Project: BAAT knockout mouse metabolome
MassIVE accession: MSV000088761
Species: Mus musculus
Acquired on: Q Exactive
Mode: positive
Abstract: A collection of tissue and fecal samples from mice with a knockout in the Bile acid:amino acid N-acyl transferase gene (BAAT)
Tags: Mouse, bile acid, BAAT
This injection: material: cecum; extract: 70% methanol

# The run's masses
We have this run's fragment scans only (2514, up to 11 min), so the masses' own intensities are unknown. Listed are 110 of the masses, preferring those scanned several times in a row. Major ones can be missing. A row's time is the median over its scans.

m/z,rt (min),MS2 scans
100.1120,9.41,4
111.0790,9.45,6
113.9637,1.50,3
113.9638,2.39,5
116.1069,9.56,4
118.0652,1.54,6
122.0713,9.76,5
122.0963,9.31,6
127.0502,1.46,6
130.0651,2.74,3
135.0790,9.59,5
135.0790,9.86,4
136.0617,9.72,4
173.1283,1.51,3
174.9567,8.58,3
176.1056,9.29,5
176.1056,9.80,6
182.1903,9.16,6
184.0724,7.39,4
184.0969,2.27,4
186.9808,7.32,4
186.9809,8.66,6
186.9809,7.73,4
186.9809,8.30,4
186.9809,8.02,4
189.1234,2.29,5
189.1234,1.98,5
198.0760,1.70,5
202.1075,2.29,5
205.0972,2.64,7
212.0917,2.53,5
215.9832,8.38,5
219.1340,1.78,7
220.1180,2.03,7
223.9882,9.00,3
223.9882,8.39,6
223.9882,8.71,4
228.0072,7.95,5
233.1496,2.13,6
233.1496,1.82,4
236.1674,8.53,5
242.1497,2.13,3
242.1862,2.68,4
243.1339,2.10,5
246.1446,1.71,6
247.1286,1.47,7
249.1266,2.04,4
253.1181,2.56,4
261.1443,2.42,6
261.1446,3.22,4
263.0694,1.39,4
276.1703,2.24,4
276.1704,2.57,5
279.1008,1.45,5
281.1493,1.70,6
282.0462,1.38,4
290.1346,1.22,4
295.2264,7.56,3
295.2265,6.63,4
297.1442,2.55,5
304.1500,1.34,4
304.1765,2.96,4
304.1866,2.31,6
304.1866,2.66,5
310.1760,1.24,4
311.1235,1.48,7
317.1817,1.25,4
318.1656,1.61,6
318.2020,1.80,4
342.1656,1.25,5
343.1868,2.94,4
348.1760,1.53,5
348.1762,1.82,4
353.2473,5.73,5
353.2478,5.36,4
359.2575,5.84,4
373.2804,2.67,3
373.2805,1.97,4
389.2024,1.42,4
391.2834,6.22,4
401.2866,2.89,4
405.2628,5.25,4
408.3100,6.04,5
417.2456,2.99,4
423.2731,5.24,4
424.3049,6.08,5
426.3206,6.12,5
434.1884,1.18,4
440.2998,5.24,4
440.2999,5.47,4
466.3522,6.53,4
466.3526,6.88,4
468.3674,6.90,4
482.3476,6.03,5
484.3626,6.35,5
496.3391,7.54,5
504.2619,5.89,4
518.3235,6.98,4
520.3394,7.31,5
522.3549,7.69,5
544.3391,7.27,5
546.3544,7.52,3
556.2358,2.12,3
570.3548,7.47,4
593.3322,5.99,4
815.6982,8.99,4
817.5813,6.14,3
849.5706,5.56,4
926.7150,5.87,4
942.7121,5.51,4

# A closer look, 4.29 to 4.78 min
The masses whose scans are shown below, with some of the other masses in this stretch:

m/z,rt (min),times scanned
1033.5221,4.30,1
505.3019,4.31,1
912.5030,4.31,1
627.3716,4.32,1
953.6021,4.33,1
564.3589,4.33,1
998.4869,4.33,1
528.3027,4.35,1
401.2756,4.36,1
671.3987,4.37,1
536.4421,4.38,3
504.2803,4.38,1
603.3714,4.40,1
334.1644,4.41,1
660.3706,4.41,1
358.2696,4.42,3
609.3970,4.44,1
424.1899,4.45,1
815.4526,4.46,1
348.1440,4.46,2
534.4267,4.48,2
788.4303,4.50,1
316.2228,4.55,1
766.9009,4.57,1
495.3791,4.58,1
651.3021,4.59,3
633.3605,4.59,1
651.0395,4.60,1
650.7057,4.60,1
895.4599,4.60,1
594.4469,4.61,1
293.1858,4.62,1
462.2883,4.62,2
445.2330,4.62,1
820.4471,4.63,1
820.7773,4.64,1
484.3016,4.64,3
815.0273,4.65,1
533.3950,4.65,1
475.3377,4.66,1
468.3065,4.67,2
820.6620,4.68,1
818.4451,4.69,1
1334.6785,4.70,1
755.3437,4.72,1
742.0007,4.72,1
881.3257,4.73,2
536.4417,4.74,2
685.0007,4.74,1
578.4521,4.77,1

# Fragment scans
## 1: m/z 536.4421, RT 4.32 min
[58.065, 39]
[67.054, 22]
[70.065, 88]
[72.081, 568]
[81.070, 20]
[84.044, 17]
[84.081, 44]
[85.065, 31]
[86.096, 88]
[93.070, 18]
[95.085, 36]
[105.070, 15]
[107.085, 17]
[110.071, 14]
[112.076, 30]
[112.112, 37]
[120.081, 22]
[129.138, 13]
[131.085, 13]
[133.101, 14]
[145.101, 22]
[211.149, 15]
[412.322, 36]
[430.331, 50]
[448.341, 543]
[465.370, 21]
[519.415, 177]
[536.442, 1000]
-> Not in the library, but it fragments like a known compound (CC(CCC(=O)NCCCNCCCCN)C1CCC2C3C(O)CC4CC(O)CCC4(C)C3CCC12C) offset by +15.9949 = +O. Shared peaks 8, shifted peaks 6. Formula C31H57N3O4, [M+H]+. Most simply an extra oxygen (hydroxylated or oxidized form), position undetermined. Treat the relationship as a lead only.
Peaks: 58.065 = C3H8N+; 72.081 = C4H10N+; 81.070 = C6H9+; 84.081 = C5H10N+; 85.065 = C5H9O+; 95.085 = C7H11+; 107.085 = C8H11+; 112.076 = C6H10NO+; 112.112 = C7H14N+; 129.138 = C7H17N2+; 133.101 = C10H13+; 145.101 = C11H13+; 211.149 = C16H19+; 448.341 = C27H46NO4+; 519.415 = C31H55N2O4+; 536.442 = C31H58N3O4+ precursor

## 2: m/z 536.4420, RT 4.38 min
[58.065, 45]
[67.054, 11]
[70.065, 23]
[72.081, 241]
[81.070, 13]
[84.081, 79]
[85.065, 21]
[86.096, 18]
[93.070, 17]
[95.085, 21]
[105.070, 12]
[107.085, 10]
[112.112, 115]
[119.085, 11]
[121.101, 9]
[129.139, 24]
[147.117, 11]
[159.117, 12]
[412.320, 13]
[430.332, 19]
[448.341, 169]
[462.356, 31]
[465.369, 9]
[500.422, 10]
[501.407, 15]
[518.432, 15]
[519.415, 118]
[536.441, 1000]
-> C31H58N3O4+; most likely C31H57N3O4 as [M+H]+. No structure assigned.
Peaks: 58.065 = C3H8N+; 67.054 = C5H7+; 70.065 = C4H8N+; 72.081 = C4H10N+; 81.070 = C6H9+; 84.081 = C5H10N+; 85.065 = C5H9O+; 86.096 = C5H12N+; 93.070 = C7H9+; 95.085 = C7H11+; 105.070 = C8H9+; 107.085 = C8H11+; 112.112 = C7H14N+; 119.085 = C9H11+; 129.139 = C7H17N2+; 147.117 = C11H15+; 159.117 = C12H15+; 448.341 = C27H46NO4+; 462.356 = C28H48NO4+; 500.422 = C31H54N3O2+; 518.432 = C31H56N3O3+; 519.415 = C31H55N2O4+; 536.441 = C31H58N3O4+ precursor

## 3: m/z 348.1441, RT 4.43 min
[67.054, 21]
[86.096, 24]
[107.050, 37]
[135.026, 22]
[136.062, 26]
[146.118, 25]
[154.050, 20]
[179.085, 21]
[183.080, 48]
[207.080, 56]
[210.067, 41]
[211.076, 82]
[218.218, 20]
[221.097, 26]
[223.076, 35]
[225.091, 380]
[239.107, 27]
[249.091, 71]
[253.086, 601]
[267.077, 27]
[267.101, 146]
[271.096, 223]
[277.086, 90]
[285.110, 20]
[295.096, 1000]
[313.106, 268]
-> Composition C18H22NO6+; not identified further. Likely class: Phenylpropanoic acids.
Peaks: 183.080 = C13H11O+; 207.080 = C15H11O+; 211.076 = C14H11O2+; 225.091 = C15H13O2+; 249.091 = C17H13O2+; 253.086 = C16H13O3+; 267.101 = C17H15O3+; 271.096 = C16H15O4+; 277.086 = C18H13O3+; 295.096 = C18H15O4+; 313.106 = C18H17O5+

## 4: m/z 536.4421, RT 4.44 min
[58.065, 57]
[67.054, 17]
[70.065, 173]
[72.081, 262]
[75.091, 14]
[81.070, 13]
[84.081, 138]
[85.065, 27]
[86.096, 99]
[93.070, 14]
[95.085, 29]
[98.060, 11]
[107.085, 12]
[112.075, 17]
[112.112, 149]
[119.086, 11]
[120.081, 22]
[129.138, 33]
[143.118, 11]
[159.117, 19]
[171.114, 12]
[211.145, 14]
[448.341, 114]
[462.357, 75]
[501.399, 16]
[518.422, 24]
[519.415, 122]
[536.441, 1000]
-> Composition C31H58N3O4+; not identified further.
Peaks: 58.065 = C3H8N+; 67.054 = C5H7+; 70.065 = C4H8N+; 72.081 = C4H10N+; 75.091 = C3H11N2+; 81.070 = C6H9+; 84.081 = C5H10N+; 85.065 = C5H9O+; 86.096 = C5H12N+; 93.070 = C7H9+; 95.085 = C7H11+; 98.060 = C5H8NO+; 107.085 = C8H11+; 112.075 = C6H10NO+; 112.112 = C7H14N+; 119.086 = C9H11+; 120.081 = C8H10N+; 129.138 = C7H17N2+; 143.118 = C7H15N2O+; 159.117 = C12H15+; 448.341 = C27H46NO4+; 462.357 = C28H48NO4+; 519.415 = C31H55N2O4+; 536.441 = C31H58N3O4+ precursor

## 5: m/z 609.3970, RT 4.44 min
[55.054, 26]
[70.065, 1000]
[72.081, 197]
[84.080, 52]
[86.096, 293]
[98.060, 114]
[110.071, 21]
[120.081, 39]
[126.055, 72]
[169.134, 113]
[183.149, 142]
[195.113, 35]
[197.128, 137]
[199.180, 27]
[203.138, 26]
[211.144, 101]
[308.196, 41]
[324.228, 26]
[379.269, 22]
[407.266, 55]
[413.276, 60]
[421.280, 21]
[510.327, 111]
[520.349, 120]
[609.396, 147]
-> C30H53N6O7+; most likely C30H52N6O7 as [M+H]+. No structure assigned. Likely class: Polypeptides.
Peaks: 70.065 = C4H8N+; 72.081 = C4H10N+; 84.080 = C5H10N+; 86.096 = C5H12N+; 98.060 = C5H8NO+; 126.055 = C6H8NO2+; 169.134 = C9H17N2O+; 183.149 = C10H19N2O+; 197.128 = C10H17N2O2+; 211.144 = C11H19N2O2+; 308.196 = C16H26N3O3+; 407.266 = C21H35N4O4+; 413.276 = C20H37N4O5+; 510.327 = C25H44N5O6+; 520.349 = C27H46N5O5+; 609.396 = C30H53N6O7+ precursor
Structure candidates for C30H52N6O7 [M+H]+, most likely first: CC(C)CC(NC(=O)C(CC(C)C)NC(=O)C1CCCN1C(=O)C1CCCN1C(=O)C(N)C(C)C)C(=O)NC(C)C(=O)O (in silico) 10%; none of these 90%

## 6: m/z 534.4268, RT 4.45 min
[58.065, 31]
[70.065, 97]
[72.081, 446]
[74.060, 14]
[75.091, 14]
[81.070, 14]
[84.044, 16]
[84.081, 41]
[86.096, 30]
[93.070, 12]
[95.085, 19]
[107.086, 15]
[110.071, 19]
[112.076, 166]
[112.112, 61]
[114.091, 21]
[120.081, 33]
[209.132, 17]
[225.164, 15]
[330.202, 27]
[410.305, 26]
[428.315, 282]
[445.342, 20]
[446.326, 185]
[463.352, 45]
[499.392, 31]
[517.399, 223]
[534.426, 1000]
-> Level 3: related to the [M+H]+ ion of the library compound, CC(CCC(=O)NCCCNCCCCN)C1CCC2C3C(O)CC4CC(O)CCC4(C)C3CCC12C, with +O -H2 (+13.9793 Da). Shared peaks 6, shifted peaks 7. Likely C31H55N3O4, observed as [M+H]+. The formula is firmer than the structure.
Peaks: 58.065 = C3H8N+; 72.081 = C4H10N+; 75.091 = C3H11N2+; 81.070 = C6H9+; 84.081 = C5H10N+; 95.085 = C7H11+; 107.086 = C8H11+; 112.076 = C6H10NO+; 112.112 = C7H14N+; 114.091 = C6H12NO+; 445.342 = C27H45N2O3+; 446.326 = C27H44NO4+; 517.399 = C31H53N2O4+; 534.426 = C31H56N3O4+ precursor

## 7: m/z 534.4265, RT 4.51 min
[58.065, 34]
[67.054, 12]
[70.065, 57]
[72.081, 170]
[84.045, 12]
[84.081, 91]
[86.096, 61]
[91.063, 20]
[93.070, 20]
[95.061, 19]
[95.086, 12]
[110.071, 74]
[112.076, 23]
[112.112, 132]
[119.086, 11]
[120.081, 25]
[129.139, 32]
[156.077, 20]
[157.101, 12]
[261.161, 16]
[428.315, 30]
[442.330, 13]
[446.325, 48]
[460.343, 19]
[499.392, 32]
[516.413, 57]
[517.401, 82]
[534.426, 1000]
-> C31H56N3O4+; most likely C31H55N3O4 as [M+H]+. No structure assigned. Likely class: Steroids and steroid derivatives.
Peaks: 58.065 = C3H8N+; 67.054 = C5H7+; 70.065 = C4H8N+; 72.081 = C4H10N+; 84.045 = C4H6NO+; 84.081 = C5H10N+; 86.096 = C5H12N+; 93.070 = C7H9+; 95.061 = C5H7N2+; 95.086 = C7H11+; 110.071 = C5H8N3+; 112.112 = C7H14N+; 119.086 = C9H11+; 120.081 = C8H10N+; 129.139 = C7H17N2+; 156.077 = C6H10N3O2+; 157.101 = C12H13+; 442.330 = C28H44NO3+; 446.325 = C27H44NO4+; 460.343 = C28H46NO4+; 517.401 = C31H53N2O4+; 534.426 = C31H56N3O4+ precursor
Structure candidates for C31H55N3O4 [M+H]+, most likely first: CC(CCC(=O)NCCCNCCCCN)C1CCC2C3C(=O)CC4CC(O)CCC4(C)C3CC(O)C12C (in silico) 9%; CC(CCC(=O)NCCCCNCCCN)C1CCC2C3C(=O)CC4CC(O)CCC4(C)C3CC(O)C12C (in silico) 4%; CC(CCC(=O)NCCCNCCCCN)C1CCC2C3C(=O)C(O)C4CC(O)CCC4(C)C3CCC12C (in silico) 4%; none of these 83%

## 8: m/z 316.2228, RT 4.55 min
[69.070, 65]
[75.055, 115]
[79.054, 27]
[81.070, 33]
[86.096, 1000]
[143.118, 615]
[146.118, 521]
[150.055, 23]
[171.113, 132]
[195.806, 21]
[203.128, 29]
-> C15H30N3O4+; most likely C15H29N3O4 as [M+H]+. No structure assigned.
Peaks: 69.070 = C5H9+; 75.055 = C2H7N2O+; 86.096 = C5H12N+; 143.118 = C7H15N2O+; 146.118 = C7H16NO2+; 171.113 = C8H15N2O2+

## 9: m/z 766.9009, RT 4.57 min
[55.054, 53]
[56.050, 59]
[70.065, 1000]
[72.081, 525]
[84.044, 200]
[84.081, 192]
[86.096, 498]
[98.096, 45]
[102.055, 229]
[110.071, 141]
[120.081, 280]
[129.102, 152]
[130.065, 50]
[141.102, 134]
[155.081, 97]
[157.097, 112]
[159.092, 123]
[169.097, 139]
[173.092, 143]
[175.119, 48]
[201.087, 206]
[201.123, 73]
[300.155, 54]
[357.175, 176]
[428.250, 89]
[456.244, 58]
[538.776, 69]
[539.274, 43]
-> Small ions: 169.097 C8H13N2O2+, 159.092 C10H11N2+, 157.097 C7H13N2O2+, 141.102 C7H13N2O+, 129.102 C6H13N2O+, 120.081 C8H10N+, 110.071 C5H8N3+, 102.055 C4H8NO2+, 86.096 C5H12N+, 84.081 C5H10N+, 84.044 C4H6NO+, 72.081 C4H10N+, 70.065 C4H8N+, 56.050 C3H6N+, 55.054 C4H7+. Possible markers: 120.081 (phenylalanine immonium), 86.096 (leucine or isoleucine immonium), 84.081 (lysine or pipecolate immonium). Formula: undetermined. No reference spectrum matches.

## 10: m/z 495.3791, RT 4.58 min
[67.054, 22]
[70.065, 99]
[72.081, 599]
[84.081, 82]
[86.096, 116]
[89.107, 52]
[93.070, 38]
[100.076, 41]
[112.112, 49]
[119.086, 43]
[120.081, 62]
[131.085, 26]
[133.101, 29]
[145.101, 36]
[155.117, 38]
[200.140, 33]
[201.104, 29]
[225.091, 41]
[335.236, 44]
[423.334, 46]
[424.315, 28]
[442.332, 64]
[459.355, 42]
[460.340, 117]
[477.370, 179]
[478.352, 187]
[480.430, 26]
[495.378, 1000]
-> Composition C28H51N2O5+; not identified further. Likely class: Steroids and steroid derivatives.
Peaks: 70.065 = C4H8N+; 72.081 = C4H10N+; 84.081 = C5H10N+; 86.096 = C5H12N+; 89.107 = C4H13N2+; 93.070 = C7H9+; 100.076 = C5H10NO+; 112.112 = C7H14N+; 119.086 = C9H11+; 120.081 = C8H10N+; 131.085 = C10H11+; 133.101 = C10H13+; 145.101 = C11H13+; 155.117 = C8H15N2O+; 225.091 = C15H13O2+; 442.332 = C28H44NO3+; 460.340 = C28H46NO4+; 478.352 = C28H48NO5+; 495.378 = C28H51N2O5+ precursor

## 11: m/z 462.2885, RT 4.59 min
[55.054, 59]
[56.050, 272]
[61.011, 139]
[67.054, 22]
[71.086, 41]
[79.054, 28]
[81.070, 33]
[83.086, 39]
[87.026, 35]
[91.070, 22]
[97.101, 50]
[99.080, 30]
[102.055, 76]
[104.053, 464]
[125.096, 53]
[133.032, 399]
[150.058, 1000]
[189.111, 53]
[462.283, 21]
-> Tentative composition C23H44NO6S+.
Peaks: 55.054 = C4H7+; 56.050 = C3H6N+; 61.011 = C2H5S+; 71.086 = C5H11+; 97.101 = C7H13+; 102.055 = C4H8NO2+; 104.053 = C4H10NS+; 125.096 = C8H13O+; 133.032 = C5H9O2S+; 150.058 = C5H12NO2S+; 189.111 = C9H17O4+; 462.283 = C23H44NO6S+ precursor

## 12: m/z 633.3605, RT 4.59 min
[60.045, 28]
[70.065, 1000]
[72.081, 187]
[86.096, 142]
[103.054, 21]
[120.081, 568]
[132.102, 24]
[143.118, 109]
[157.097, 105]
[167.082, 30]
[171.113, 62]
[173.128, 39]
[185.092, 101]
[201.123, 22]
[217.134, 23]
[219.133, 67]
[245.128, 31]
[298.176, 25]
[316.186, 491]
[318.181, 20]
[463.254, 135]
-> C31H49N6O8+; most likely C31H48N6O8 as [M+H]+. No structure assigned. Likely class: Polypeptides.
Peaks: 70.065 = C4H8N+; 72.081 = C4H10N+; 86.096 = C5H12N+; 120.081 = C8H10N+; 143.118 = C7H15N2O+; 157.097 = C7H13N2O2+; 171.113 = C8H15N2O2+; 185.092 = C8H13N2O3+; 219.133 = C9H19N2O4+; 316.186 = C14H26N3O5+; 463.254 = C23H35N4O6+
Structure candidates for C31H48N6O8 [M+H]+, most likely first: CCC(C)C(NC(=O)C(CO)NC(=O)C1CCCN1C(=O)C(Cc1ccccc1)NC(=O)C(NC(=O)C(C)N)C(C)C)C(=O)O 10%; CC(C)CC(NC(=O)C(CO)NC(=O)C1CCCN1C(=O)C(Cc1ccccc1)NC(=O)C(NC(=O)C(C)N)C(C)C)C(=O)O (in silico) 4%; none of these 86%

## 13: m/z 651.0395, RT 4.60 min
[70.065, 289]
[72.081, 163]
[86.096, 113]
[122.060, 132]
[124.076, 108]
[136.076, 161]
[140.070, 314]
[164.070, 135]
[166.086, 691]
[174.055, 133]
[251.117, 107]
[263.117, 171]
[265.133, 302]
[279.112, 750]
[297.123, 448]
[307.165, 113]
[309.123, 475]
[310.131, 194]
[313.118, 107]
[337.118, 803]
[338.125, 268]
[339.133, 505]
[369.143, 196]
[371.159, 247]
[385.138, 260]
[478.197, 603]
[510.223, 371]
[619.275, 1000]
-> Small ions: 140.070 C7H10NO2+, 136.076 C8H10NO+, 124.076 C7H10NO+, 122.060 C7H8NO+, 86.096 C5H12N+, 72.081 C4H10N+, 70.065 C4H8N+. Possible markers: 136.076 (tyrosine immonium), 70.065 (proline immonium). Formula: undetermined. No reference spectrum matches.

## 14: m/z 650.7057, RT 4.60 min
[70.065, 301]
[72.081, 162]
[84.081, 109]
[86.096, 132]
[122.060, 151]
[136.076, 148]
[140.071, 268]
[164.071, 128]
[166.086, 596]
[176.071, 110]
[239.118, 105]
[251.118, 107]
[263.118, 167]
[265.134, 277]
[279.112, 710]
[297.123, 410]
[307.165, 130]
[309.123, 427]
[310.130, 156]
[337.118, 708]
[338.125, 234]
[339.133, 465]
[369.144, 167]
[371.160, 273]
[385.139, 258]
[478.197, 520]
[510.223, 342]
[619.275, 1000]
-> Small ions: 140.071 C7H10NO2+, 136.076 C8H10NO+, 122.060 C7H8NO+, 86.096 C5H12N+, 84.081 C5H10N+, 72.081 C4H10N+, 70.065 C4H8N+. Possible markers: 70.065 (proline immonium). Formula: undetermined. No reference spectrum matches.

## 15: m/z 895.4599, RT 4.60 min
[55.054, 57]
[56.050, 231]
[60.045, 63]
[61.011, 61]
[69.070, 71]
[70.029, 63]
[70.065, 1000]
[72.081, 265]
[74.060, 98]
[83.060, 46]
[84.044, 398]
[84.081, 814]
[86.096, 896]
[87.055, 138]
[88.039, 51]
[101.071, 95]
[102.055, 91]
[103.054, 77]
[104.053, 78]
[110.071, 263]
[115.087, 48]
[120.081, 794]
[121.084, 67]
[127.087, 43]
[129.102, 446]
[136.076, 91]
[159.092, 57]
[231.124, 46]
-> Small ions: 159.092 C10H11N2+, 136.076 C8H10NO+, 129.102 C6H13N2O+, 120.081 C8H10N+, 110.071 C5H8N3+, 103.054 C8H7+, 102.055 C4H8NO2+, 101.071 C4H9N2O+, 88.039 C3H6NO2+, 87.055 C3H7N2O+, 86.096 C5H12N+, 84.081 C5H10N+, 84.044 C4H6NO+, 74.060 C3H8NO+, 72.081 C4H10N+, 70.065 C4H8N+, 70.029 C3H4NO+, 69.070 C5H9+, 60.045 C2H6NO+, 56.050 C3H6N+, 55.054 C4H7+. Possible markers: 120.081 (phenylalanine immonium), 110.071 (histidine immonium), 86.096 (leucine or isoleucine immonium). Formula: undetermined. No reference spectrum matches.

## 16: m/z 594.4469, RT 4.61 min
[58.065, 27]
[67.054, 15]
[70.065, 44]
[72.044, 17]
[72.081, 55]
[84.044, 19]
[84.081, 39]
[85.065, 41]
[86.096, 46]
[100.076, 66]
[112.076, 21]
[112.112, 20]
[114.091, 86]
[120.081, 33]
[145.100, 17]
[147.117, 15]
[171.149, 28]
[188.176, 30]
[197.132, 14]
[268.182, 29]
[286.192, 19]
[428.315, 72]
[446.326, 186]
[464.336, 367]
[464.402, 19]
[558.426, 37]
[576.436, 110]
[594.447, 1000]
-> Tentative composition C33H60N3O6+.
Peaks: 58.065 = C3H8N+; 67.054 = C5H7+; 70.065 = C4H8N+; 72.044 = C3H6NO+; 72.081 = C4H10N+; 84.044 = C4H6NO+; 84.081 = C5H10N+; 85.065 = C5H9O+; 86.096 = C5H12N+; 100.076 = C5H10NO+; 112.076 = C6H10NO+; 112.112 = C7H14N+; 114.091 = C6H12NO+; 120.081 = C8H10N+; 145.100 = C11H13+; 147.117 = C11H15+; 171.149 = C9H19N2O+; 188.176 = C9H22N3O+; 286.192 = C17H24N3O+; 446.326 = C27H44NO4+; 464.336 = C27H46NO5+; 558.426 = C33H56N3O4+; 576.436 = C33H58N3O5+; 594.447 = C33H60N3O6+ precursor

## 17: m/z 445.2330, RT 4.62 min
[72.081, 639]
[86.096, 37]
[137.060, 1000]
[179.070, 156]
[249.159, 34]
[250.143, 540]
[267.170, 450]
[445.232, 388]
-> [M+H]+ of C24H32N2O6; best candidate, uncertain: JBIR-94, COc1cc(CCC(=O)NCCCCNC(=O)CCc2ccc(O)c(OC)c2)ccc1O. Likely class: Phenols.
Peaks: 72.081 = C4H10N+; 137.060 = C8H9O2+; 179.070 = C10H11O3+; 250.143 = C14H20NO3+; 267.170 = C14H23N2O3+; 445.232 = C24H33N2O6+ precursor
Structure candidates for C24H32N2O6 [M+H]+, most likely first: JBIR-94, COc1cc(CCC(=O)NCCCCNC(=O)CCc2ccc(O)c(OC)c2)ccc1O 69%; none of these 31%

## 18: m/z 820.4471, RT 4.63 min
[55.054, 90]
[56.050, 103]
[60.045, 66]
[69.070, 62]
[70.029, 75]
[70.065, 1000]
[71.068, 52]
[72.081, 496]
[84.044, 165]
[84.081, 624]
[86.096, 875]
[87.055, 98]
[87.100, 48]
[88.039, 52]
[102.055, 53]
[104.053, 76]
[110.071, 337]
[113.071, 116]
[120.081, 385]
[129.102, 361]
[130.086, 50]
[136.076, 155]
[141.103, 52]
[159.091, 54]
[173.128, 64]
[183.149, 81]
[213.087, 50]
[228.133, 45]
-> Small ions: 173.128 C8H17N2O2+, 159.091 C10H11N2+, 141.103 C7H13N2O+, 136.076 C8H10NO+, 130.086 C6H12NO2+, 129.102 C6H13N2O+, 120.081 C8H10N+, 113.071 C5H9N2O+, 110.071 C5H8N3+, 102.055 C4H8NO2+, 88.039 C3H6NO2+, 87.055 C3H7N2O+, 86.096 C5H12N+, 84.081 C5H10N+, 84.044 C4H6NO+, 72.081 C4H10N+, 70.065 C4H8N+, 70.029 C3H4NO+, 69.070 C5H9+, 60.045 C2H6NO+, 56.050 C3H6N+, 55.054 C4H7+. Possible markers: 136.076 (tyrosine immonium), 120.081 (phenylalanine immonium), 110.071 (histidine immonium). Formula: undetermined. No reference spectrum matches.

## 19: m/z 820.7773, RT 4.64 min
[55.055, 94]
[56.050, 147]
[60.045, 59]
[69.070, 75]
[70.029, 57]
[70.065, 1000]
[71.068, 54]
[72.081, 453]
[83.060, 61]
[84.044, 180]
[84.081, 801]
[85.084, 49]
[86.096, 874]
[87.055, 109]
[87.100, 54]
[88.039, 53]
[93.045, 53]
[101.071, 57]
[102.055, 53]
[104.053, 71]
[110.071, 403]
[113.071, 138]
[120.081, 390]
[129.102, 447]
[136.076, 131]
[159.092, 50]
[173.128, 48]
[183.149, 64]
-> Small ions: 159.092 C10H11N2+, 136.076 C8H10NO+, 129.102 C6H13N2O+, 120.081 C8H10N+, 113.071 C5H9N2O+, 110.071 C5H8N3+, 102.055 C4H8NO2+, 101.071 C4H9N2O+, 93.045 C5H5N2+, 88.039 C3H6NO2+, 87.055 C3H7N2O+, 86.096 C5H12N+, 84.081 C5H10N+, 84.044 C4H6NO+, 83.060 C4H7N2+, 72.081 C4H10N+, 70.065 C4H8N+, 70.029 C3H4NO+, 69.070 C5H9+, 60.045 C2H6NO+, 56.050 C3H6N+, 55.055 C4H7+. Possible markers: 120.081 (phenylalanine immonium), 110.071 (histidine immonium), 86.096 (leucine or isoleucine immonium). Formula: undetermined. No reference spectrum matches.

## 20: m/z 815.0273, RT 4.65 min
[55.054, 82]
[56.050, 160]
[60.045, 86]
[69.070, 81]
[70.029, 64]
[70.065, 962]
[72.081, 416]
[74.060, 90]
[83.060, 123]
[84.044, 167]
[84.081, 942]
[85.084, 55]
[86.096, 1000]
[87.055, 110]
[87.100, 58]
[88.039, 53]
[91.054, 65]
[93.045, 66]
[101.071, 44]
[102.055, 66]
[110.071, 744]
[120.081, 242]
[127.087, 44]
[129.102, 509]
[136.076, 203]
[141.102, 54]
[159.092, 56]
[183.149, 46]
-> Small ions: 159.092 C10H11N2+, 141.102 C7H13N2O+, 136.076 C8H10NO+, 129.102 C6H13N2O+, 120.081 C8H10N+, 110.071 C5H8N3+, 102.055 C4H8NO2+, 93.045 C5H5N2+, 91.054 C7H7+, 88.039 C3H6NO2+, 87.055 C3H7N2O+, 86.096 C5H12N+, 84.081 C5H10N+, 84.044 C4H6NO+, 83.060 C4H7N2+, 74.060 C3H8NO+, 72.081 C4H10N+, 70.065 C4H8N+, 70.029 C3H4NO+, 69.070 C5H9+, 60.045 C2H6NO+, 56.050 C3H6N+, 55.054 C4H7+. Possible markers: 136.076 (tyrosine immonium), 120.081 (phenylalanine immonium), 110.071 (histidine immonium). Formula: undetermined. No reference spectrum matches.

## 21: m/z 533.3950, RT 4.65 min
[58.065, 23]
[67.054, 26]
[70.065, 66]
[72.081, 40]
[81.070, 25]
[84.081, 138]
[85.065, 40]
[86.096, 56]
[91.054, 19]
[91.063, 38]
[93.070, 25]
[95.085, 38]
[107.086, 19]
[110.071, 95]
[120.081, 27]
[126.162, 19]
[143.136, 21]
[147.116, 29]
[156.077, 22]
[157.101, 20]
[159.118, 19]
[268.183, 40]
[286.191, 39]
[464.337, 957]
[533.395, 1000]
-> Small ions: 110.071 C5H8N3+, 86.096 C5H12N+, 84.081 C5H10N+, 70.065 C4H8N+. Formula: undetermined. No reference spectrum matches.

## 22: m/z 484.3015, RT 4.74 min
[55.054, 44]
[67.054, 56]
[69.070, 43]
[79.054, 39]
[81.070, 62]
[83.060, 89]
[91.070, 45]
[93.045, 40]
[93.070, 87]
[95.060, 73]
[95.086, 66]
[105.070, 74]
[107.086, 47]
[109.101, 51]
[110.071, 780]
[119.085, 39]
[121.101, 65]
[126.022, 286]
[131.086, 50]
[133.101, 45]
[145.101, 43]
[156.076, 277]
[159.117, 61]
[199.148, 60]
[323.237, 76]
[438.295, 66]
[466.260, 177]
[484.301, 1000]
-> C24H42N3O7+; most likely C24H41N3O7 as [M+H]+. No structure assigned. Likely class: Carboxylic acids and derivatives. This scan alone may not settle the call.
Peaks: 55.054 = C4H7+; 67.054 = C5H7+; 69.070 = C5H9+; 79.054 = C6H7+; 81.070 = C6H9+; 83.060 = C4H7N2+; 93.045 = C5H5N2+; 93.070 = C7H9+; 95.060 = C5H7N2+; 95.086 = C7H11+; 105.070 = C8H9+; 107.086 = C8H11+; 109.101 = C8H13+; 110.071 = C5H8N3+; 119.085 = C9H11+; 121.101 = C9H13+; 131.086 = C10H11+; 133.101 = C10H13+; 145.101 = C11H13+; 156.076 = C6H10N3O2+; 159.117 = C12H15+; 199.148 = C15H19+; 323.237 = C23H31O+; 438.295 = C23H40N3O5+; 484.301 = C24H42N3O7+ precursor

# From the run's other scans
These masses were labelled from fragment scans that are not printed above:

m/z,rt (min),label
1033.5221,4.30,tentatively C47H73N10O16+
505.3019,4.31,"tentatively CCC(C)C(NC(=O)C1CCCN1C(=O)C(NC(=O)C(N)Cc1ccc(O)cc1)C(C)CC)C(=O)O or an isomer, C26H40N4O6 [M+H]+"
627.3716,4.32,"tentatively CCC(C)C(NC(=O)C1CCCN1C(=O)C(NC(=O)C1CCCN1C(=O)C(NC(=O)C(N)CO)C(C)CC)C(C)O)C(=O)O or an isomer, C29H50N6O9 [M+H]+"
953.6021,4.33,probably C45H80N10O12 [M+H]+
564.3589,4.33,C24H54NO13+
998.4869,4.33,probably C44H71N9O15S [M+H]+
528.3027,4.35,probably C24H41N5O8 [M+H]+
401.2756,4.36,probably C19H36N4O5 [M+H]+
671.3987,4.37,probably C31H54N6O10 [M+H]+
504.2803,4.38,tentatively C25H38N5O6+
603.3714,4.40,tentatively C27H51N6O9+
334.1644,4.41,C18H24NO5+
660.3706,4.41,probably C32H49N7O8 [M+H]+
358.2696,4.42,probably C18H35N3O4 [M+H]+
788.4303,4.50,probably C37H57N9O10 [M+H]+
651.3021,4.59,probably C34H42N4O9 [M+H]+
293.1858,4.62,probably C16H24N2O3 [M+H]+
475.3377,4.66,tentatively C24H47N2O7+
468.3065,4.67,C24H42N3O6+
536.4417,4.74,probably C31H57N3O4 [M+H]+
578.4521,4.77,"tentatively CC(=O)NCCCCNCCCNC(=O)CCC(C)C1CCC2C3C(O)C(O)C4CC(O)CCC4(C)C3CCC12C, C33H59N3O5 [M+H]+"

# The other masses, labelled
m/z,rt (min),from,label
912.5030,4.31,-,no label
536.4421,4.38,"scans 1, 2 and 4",probably C31H57N3O4 [M+H]+
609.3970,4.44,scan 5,probably C30H52N6O7 [M+H]+
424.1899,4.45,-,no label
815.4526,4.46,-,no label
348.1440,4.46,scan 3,C18H22NO6+
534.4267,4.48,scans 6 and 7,probably C31H55N3O4 [M+H]+
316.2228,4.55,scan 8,probably C15H29N3O4 [M+H]+
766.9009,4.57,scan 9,no label
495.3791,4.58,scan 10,C28H51N2O5+
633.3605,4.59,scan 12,probably C31H48N6O8 [M+H]+
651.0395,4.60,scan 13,no label
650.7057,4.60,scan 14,no label
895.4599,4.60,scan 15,no label
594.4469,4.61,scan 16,tentatively C33H60N3O6+
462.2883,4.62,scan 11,tentatively C23H44NO6S+
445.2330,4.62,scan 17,"tentatively JBIR-94, C24H32N2O6 [M+H]+"
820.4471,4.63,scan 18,no label
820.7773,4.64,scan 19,no label
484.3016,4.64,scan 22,probably C24H41N3O7 [M+H]+
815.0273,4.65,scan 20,no label
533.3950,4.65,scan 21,no label
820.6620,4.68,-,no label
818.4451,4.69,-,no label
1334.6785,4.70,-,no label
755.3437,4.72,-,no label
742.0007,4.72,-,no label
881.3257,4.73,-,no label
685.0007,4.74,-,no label